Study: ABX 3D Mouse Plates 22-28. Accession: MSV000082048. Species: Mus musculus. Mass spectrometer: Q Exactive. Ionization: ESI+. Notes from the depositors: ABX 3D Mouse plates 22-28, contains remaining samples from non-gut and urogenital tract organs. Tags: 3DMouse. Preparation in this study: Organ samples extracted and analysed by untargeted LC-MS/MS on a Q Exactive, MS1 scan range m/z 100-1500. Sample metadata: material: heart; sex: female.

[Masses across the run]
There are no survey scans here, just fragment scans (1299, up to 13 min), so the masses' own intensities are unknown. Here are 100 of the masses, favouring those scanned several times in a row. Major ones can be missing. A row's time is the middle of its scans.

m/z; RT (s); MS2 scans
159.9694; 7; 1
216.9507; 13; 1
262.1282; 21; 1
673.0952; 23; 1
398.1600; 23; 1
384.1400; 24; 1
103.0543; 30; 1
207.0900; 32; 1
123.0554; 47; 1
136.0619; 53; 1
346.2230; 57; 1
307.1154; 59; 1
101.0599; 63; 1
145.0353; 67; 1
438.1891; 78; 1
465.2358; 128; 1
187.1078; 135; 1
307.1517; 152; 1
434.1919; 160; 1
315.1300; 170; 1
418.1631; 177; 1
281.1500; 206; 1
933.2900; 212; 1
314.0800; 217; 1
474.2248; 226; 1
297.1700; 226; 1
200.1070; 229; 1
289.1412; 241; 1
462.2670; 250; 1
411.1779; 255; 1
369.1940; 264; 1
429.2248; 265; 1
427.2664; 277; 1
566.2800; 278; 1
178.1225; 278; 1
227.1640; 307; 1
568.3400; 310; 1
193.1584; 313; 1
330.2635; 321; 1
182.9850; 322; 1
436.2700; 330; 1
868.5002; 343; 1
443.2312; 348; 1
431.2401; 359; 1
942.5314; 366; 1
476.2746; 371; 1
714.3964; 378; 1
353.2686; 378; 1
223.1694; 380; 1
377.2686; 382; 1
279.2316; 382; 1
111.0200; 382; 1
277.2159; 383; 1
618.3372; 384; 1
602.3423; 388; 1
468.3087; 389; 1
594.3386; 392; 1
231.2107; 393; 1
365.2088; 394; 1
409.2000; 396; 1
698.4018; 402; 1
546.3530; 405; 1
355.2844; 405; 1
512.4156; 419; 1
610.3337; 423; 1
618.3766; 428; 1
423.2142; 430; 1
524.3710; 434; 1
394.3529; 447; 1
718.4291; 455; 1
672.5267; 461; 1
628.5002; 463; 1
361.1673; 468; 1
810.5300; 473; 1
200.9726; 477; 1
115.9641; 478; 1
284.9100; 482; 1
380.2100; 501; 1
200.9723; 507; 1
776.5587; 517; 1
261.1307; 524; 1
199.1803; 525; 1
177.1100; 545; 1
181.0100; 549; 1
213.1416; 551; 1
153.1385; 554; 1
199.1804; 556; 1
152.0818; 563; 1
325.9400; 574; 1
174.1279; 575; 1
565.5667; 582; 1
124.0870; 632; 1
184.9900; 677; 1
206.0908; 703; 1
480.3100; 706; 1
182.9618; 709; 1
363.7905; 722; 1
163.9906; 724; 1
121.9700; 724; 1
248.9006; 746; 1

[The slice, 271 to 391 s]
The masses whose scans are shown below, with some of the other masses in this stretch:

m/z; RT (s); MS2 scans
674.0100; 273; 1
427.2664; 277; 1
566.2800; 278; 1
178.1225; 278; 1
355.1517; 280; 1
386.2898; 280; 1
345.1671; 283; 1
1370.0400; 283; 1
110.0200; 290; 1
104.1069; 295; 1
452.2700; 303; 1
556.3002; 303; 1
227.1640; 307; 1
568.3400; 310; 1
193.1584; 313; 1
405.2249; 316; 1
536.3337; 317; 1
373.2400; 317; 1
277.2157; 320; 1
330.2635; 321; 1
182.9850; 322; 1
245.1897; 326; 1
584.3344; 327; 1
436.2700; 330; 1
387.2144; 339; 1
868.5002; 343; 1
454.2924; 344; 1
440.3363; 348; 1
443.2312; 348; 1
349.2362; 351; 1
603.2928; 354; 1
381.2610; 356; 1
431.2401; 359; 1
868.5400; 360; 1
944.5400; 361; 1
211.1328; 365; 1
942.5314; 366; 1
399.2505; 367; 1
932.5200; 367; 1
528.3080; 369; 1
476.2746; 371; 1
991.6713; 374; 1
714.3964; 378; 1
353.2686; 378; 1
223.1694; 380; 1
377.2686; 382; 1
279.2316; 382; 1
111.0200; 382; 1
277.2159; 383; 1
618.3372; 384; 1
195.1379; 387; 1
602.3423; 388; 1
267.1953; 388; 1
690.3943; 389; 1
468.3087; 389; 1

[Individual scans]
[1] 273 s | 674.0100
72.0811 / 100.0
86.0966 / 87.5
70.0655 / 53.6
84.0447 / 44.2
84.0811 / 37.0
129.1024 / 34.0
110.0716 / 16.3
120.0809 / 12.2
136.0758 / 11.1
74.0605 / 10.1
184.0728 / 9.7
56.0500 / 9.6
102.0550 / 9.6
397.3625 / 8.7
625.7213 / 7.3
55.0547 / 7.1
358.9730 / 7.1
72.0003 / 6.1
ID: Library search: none. No confident formula. By mass alone: 136.0758 C8H10NO+, 129.1024 C6H13N2O+, 120.0809 C8H10N+, 102.0550 C4H8NO2+, 86.0966 C5H12N+, 84.0811 C5H10N+, 84.0447 C4H6NO+, 74.0605 C3H8NO+, 72.0811 C4H10N+, 70.0655 C4H8N+, 56.0500 C3H6N+, 55.0547 C4H7+.

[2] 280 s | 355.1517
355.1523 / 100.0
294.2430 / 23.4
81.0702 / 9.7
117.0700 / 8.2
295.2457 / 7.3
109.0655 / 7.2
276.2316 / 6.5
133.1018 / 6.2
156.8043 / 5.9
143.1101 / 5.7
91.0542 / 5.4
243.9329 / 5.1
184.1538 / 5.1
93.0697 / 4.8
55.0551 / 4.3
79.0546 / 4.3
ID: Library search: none. No confident formula. By mass alone: 133.1018 C10H13+, 117.0700 C9H9+, 109.0655 C7H9O+, 93.0697 C7H9+, 91.0542 C7H7+, 81.0702 C6H9+, 79.0546 C6H7+.

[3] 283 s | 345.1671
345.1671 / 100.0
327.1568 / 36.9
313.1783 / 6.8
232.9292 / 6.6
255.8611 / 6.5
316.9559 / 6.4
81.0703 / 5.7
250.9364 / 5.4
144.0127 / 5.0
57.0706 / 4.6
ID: Tentatively Zeranol, CC1CCCC(O)CCCCCc2cc(O)cc(O)c2C(=O)O1 (C18H26O5, [M+Na]+).
Possible structures for C18H26O5 [M+Na]+ (probability): Zeranol, CC1CCCC(O)CCCCCc2cc(O)cc(O)c2C(=O)O1: 0.55; something else: 0.45
Peak assignments: 57.0706: C4H9+; 81.0703: C6H9+; 327.1568: C18H24NaO4+ loss of H2O; 345.1671: precursor

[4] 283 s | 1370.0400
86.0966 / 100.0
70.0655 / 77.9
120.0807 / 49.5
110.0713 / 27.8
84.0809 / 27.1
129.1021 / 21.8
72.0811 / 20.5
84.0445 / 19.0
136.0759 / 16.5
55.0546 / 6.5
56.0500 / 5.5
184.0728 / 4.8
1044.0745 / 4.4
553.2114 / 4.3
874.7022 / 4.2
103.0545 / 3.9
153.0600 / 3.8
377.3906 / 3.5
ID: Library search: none. No confident formula. By mass alone: 136.0759 C8H10NO+, 120.0807 C8H10N+, 110.0713 C5H8N3+, 86.0966 C5H12N+, 84.0809 C5H10N+, 84.0445 C4H6NO+, 72.0811 C4H10N+, 70.0655 C4H8N+, 56.0500 C3H6N+, 55.0546 C4H7+.

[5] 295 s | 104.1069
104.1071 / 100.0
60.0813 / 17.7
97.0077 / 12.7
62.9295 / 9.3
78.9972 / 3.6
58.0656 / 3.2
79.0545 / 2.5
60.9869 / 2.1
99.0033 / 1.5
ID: Tentatively Choline, C[N+](C)(C)CCO (C5H14NO, [M]+).

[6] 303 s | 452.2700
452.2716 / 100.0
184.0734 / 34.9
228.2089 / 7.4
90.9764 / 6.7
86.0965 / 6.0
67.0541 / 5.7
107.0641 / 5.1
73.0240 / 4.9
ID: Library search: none. No confident formula. By mass alone: 86.0965 C5H12N+, 67.0541 C5H7+.

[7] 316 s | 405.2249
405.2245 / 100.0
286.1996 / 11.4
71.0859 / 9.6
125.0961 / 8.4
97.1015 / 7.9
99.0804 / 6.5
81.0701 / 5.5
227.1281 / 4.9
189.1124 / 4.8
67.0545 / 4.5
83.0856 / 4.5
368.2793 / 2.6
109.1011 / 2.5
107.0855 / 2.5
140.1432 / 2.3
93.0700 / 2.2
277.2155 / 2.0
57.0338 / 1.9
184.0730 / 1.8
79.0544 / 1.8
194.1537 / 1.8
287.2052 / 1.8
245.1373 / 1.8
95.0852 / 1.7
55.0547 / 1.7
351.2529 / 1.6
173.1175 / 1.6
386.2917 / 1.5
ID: Tentative composition C21H34NaO6+. A better scan would help confirm this.
Peak assignments: 55.0547: C4H7+; 57.0338: C3H5O+; 67.0545: C5H7+; 71.0859: C5H11+; 79.0544: C6H7+; 81.0701: C6H9+; 83.0856: C6H11+; 93.0700: C7H9+; 95.0852: C7H11+; 97.1015: C7H13+; 99.0804: C6H11O+; 107.0855: C8H11+; 109.1011: C8H13+; 125.0961: C8H13O+; 173.1175: C9H17O3+; 189.1124: C9H17O4+; 227.1281: C12H19O4+; 245.1373: C10H22NaO5+; 277.2155: C18H29O2+; 405.2245: precursor

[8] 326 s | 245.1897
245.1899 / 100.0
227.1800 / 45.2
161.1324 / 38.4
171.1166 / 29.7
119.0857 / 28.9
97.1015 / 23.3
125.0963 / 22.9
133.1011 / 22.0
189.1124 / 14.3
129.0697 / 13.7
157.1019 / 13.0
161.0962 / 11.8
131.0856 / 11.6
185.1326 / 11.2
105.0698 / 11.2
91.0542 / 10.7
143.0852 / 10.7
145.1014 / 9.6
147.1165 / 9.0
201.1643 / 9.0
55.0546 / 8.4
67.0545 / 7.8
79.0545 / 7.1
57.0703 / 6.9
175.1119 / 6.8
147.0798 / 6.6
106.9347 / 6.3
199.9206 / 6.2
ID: A weak lead: FA 17:4, C17H26O2, [M+H-H2O]+.
Peak assignments: 55.0546: C4H7+; 57.0703: C4H9+; 67.0545: C5H7+; 79.0545: C6H7+; 91.0542: C7H7+; 97.1015: C7H13+; 105.0698: C8H9+; 119.0857: C9H11+; 125.0963: C8H13O+; 129.0697: C10H9+; 131.0856: C10H11+; 133.1011: C10H13+; 143.0852: C11H11+; 145.1014: C11H13+; 147.0798: C10H11O+ loss of C7H14; 147.1165: C11H15+ loss of C6H10O; 157.1019: C12H13+ loss of C5H12O; 161.0962: C11H13O+ loss of C6H12; 161.1324: C12H17+ loss of C5H8O; 171.1166: C13H15+ loss of C4H10O; 175.1119: C12H15O+ loss of C5H10; 185.1326: C14H17+ loss of C3H8O; 201.1643: C15H21+ loss of C2H4O; 227.1800: C17H23+ loss of H2O; 245.1899: precursor

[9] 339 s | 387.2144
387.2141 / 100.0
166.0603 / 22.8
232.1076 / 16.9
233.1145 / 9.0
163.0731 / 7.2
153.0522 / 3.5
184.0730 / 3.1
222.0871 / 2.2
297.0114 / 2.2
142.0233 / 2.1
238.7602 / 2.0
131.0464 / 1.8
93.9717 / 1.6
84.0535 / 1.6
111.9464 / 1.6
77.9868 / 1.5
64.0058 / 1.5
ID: Tentative composition C21H32NaO5+. A better scan would help confirm this.
Peak assignments: 131.0464: C7H8NaO+; 153.0522: C6H10NaO3+; 163.0731: C8H12NaO2+; 232.1076: C12H17NaO3+•; 233.1145: C12H18NaO3+; 387.2141: precursor

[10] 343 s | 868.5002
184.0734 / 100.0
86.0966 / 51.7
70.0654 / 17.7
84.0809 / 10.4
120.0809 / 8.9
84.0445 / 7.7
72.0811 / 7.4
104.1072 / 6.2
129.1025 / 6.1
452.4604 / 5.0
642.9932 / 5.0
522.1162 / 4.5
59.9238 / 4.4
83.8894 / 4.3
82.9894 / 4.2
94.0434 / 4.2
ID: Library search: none. No confident formula. By mass alone: 129.1025 C6H13N2O+, 120.0809 C8H10N+, 104.1072 C5H14NO+, 86.0966 C5H12N+, 84.0809 C5H10N+, 84.0445 C4H6NO+, 72.0811 C4H10N+, 70.0654 C4H8N+.

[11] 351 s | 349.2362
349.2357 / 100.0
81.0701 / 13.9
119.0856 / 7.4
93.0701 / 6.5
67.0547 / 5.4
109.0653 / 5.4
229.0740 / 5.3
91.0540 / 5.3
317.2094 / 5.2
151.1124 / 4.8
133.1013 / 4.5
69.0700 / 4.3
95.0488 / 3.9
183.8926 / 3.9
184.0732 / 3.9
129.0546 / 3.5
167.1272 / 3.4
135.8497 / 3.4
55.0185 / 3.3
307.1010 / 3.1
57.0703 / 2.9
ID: Tentative composition C21H33O4+.
Peak assignments: 55.0185: C3H3O+; 57.0703: C4H9+; 67.0547: C5H7+; 69.0700: C5H9+; 81.0701: C6H9+; 91.0540: C7H7+; 93.0701: C7H9+; 95.0488: C6H7O+; 109.0653: C7H9O+; 119.0856: C9H11+; 129.0546: C6H9O3+; 133.1013: C10H13+; 151.1124: C10H15O+; 349.2357: precursor

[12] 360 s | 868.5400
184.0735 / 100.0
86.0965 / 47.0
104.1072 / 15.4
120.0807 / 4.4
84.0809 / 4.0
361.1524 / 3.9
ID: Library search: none. No confident formula. By mass alone: 104.1072 C5H14NO+, 86.0965 C5H12N+.

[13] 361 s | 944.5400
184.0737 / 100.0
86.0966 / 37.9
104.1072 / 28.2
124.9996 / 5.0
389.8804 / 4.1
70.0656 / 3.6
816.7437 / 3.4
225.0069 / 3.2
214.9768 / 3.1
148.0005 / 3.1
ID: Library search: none. No confident formula. By mass alone: 104.1072 C5H14NO+, 86.0966 C5H12N+.

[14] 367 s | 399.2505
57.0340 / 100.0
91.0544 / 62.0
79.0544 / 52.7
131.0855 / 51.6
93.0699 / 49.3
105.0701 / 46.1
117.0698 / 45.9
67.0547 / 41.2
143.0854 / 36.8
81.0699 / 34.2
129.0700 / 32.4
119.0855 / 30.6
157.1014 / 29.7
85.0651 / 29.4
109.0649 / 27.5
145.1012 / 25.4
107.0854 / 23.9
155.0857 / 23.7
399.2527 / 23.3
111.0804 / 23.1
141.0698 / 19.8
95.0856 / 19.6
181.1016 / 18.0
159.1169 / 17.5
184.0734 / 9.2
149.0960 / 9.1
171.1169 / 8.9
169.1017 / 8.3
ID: Ion formula C25H35O4+; adduct and structure open.
Peak assignments: 57.0340: C3H5O+; 67.0547: C5H7+; 79.0544: C6H7+; 81.0699: C6H9+; 85.0651: C5H9O+; 91.0544: C7H7+; 93.0699: C7H9+; 95.0856: C7H11+; 105.0701: C8H9+; 107.0854: C8H11+; 109.0649: C7H9O+; 111.0804: C7H11O+; 117.0698: C9H9+; 119.0855: C9H11+; 129.0700: C10H9+; 131.0855: C10H11+; 141.0698: C11H9+; 143.0854: C11H11+; 145.1012: C11H13+; 149.0960: C10H13O+; 155.0857: C12H11+; 157.1014: C12H13+; 159.1169: C12H15+; 169.1017: C13H13+; 171.1169: C13H15+; 181.1016: C14H13+; 399.2527: precursor

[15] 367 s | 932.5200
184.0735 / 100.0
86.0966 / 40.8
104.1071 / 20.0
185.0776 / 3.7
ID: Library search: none. No confident formula. By mass alone: 104.1071 C5H14NO+, 86.0966 C5H12N+.

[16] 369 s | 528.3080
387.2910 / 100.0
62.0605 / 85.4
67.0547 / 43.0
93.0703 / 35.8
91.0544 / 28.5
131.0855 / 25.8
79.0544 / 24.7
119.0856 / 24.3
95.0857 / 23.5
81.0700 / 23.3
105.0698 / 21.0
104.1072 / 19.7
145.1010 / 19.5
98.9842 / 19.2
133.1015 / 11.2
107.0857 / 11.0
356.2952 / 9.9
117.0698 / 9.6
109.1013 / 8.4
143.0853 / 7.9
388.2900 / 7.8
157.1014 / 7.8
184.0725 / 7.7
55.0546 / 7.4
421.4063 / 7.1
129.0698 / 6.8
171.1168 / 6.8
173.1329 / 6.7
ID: Ion formula C27H47NO7P+; adduct and structure open. Class: Glycerophospholipids.
Peak assignments: 55.0546: C4H7+; 62.0605: C2H8NO+; 67.0547: C5H7+; 79.0544: C6H7+; 81.0700: C6H9+; 91.0544: C7H7+; 93.0703: C7H9+; 95.0857: C7H11+; 98.9842: H4O4P+; 104.1072: C5H14NO+; 105.0698: C8H9+; 107.0857: C8H11+; 109.1013: C8H13+; 117.0698: C9H9+; 119.0856: C9H11+; 129.0698: C10H9+; 131.0855: C10H11+; 133.1015: C10H13+; 143.0853: C11H11+; 145.1010: C11H13+; 157.1014: C12H13+; 171.1168: C13H15+; 173.1329: C13H17+; 184.0725: C5H15NO4P+; 356.2952: C24H38NO+; 387.2910: C25H39O3+

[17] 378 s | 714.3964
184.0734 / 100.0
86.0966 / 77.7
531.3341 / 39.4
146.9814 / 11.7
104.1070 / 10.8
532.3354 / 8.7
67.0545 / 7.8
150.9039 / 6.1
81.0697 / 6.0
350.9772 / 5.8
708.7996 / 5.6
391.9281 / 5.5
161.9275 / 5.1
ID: Ion formula C34H62NNaO11P+; adduct and structure open. Class: Glycerophospholipids.
Peak assignments: 67.0545: C5H7+; 81.0697: C6H9+; 86.0966: C5H12N+; 104.1070: C5H14NO+; 146.9814: C2H5NaO4P+

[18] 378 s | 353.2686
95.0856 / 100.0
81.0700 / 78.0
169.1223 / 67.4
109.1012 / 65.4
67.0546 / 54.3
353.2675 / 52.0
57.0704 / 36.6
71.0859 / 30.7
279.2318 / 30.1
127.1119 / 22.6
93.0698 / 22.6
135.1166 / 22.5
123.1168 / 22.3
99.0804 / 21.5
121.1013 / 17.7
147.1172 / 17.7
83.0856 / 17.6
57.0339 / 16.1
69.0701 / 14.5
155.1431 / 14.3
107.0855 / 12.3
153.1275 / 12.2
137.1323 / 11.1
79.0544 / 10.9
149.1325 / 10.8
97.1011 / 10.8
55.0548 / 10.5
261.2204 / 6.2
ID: Ion formula C21H37O4+; adduct and structure open.
Peak assignments: 55.0548: C4H7+; 57.0339: C3H5O+; 57.0704: C4H9+; 67.0546: C5H7+; 69.0701: C5H9+; 71.0859: C5H11+; 79.0544: C6H7+; 81.0700: C6H9+; 83.0856: C6H11+; 93.0698: C7H9+; 95.0856: C7H11+; 97.1011: C7H13+; 99.0804: C6H11O+; 107.0855: C8H11+; 109.1012: C8H13+; 121.1013: C9H13+; 123.1168: C9H15+; 127.1119: C8H15O+; 135.1166: C10H15+; 137.1323: C10H17+; 147.1172: C11H15+; 149.1325: C11H17+; 153.1275: C10H17O+; 155.1431: C10H19O+; 169.1223: C10H17O2+; 261.2204: C18H29O+ loss of C3H8O3; 279.2318: C18H31O2+ loss of C3H6O2; 353.2675: precursor

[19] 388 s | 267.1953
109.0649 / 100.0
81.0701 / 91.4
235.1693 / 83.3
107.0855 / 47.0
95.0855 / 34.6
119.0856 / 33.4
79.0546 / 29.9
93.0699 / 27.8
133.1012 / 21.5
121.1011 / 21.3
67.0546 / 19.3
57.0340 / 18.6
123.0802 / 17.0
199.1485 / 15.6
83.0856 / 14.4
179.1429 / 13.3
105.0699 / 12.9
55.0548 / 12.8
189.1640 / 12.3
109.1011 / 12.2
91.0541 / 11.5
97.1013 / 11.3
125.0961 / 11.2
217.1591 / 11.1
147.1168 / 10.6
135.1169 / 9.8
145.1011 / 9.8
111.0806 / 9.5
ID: Ion formula C16H27O3+; adduct and structure open.
Peak assignments: 55.0548: C4H7+; 57.0340: C3H5O+; 67.0546: C5H7+; 79.0546: C6H7+; 81.0701: C6H9+; 83.0856: C6H11+; 91.0541: C7H7+; 93.0699: C7H9+; 95.0855: C7H11+; 97.1013: C7H13+; 105.0699: C8H9+; 107.0855: C8H11+; 109.0649: C7H9O+; 109.1011: C8H13+; 111.0806: C7H11O+; 119.0856: C9H11+; 121.1011: C9H13+; 123.0802: C8H11O+; 125.0961: C8H13O+; 133.1012: C10H13+; 135.1169: C10H15+; 145.1011: C11H13+; 147.1168: C11H15+; 179.1429: C12H19O+ loss of C4H8O2; 189.1640: C14H21+ loss of C2H6O3; 199.1485: C15H19+; 217.1591: C15H21O+; 235.1693: C15H23O2+ loss of CH4O

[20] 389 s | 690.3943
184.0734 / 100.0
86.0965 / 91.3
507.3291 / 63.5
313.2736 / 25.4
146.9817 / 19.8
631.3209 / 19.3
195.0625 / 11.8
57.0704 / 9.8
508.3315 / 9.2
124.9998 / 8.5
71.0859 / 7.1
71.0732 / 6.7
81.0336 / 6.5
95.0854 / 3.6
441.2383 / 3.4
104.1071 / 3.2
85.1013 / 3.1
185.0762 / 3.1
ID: Ion formula C32H62NNaO11P+; adduct and structure open. Class: Glycerophospholipids.
Peak assignments: 57.0704: C4H9+; 71.0859: C5H11+; 81.0336: C5H5O+; 86.0965: C5H12N+; 146.9817: C2H5NaO4P+; 195.0625: C8H12NaO4+; 313.2736: C19H37O3+; 507.3291: C27H48NaO7+; 631.3209: C29H53NaO11P+ loss of C3H9N

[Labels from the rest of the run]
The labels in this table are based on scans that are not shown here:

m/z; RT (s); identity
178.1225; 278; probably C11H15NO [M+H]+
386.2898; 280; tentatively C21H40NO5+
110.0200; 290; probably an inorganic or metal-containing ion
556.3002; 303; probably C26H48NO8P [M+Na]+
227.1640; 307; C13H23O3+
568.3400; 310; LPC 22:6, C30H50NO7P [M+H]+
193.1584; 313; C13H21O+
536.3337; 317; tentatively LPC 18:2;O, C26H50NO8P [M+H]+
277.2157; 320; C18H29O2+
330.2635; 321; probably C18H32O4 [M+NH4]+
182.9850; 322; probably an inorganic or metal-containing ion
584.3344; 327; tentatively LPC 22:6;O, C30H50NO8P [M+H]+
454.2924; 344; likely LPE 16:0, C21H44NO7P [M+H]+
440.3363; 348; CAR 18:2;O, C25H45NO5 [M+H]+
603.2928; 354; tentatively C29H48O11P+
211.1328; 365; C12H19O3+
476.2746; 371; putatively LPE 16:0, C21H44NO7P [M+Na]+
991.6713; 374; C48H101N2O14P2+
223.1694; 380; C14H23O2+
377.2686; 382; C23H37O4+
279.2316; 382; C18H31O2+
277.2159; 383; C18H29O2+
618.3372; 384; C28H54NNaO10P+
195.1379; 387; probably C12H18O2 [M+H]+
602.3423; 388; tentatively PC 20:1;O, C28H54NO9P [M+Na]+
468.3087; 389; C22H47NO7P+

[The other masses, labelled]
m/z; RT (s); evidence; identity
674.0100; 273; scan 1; no label
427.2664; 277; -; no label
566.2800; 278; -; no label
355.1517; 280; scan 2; no label
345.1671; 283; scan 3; tentatively Zeranol, C18H26O5 [M+Na]+
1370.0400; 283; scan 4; no label
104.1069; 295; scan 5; tentatively Choline, C5H14NO [M]+
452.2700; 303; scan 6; no label
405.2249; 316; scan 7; tentatively C21H34NaO6+
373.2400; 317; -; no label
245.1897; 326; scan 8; tentatively FA 17:4, C17H26O2 [M+H-H2O]+
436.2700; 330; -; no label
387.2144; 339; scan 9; tentatively C21H32NaO5+
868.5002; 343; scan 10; no label
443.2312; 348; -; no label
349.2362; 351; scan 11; tentatively C21H33O4+
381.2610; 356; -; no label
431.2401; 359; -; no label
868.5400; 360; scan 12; no label
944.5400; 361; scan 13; no label
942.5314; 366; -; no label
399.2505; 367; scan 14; C25H35O4+
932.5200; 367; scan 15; no label
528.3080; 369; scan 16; C27H47NO7P+
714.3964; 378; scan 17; C34H62NNaO11P+
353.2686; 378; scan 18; C21H37O4+
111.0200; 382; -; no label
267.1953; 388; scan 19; C16H27O3+
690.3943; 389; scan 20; C32H62NNaO11P+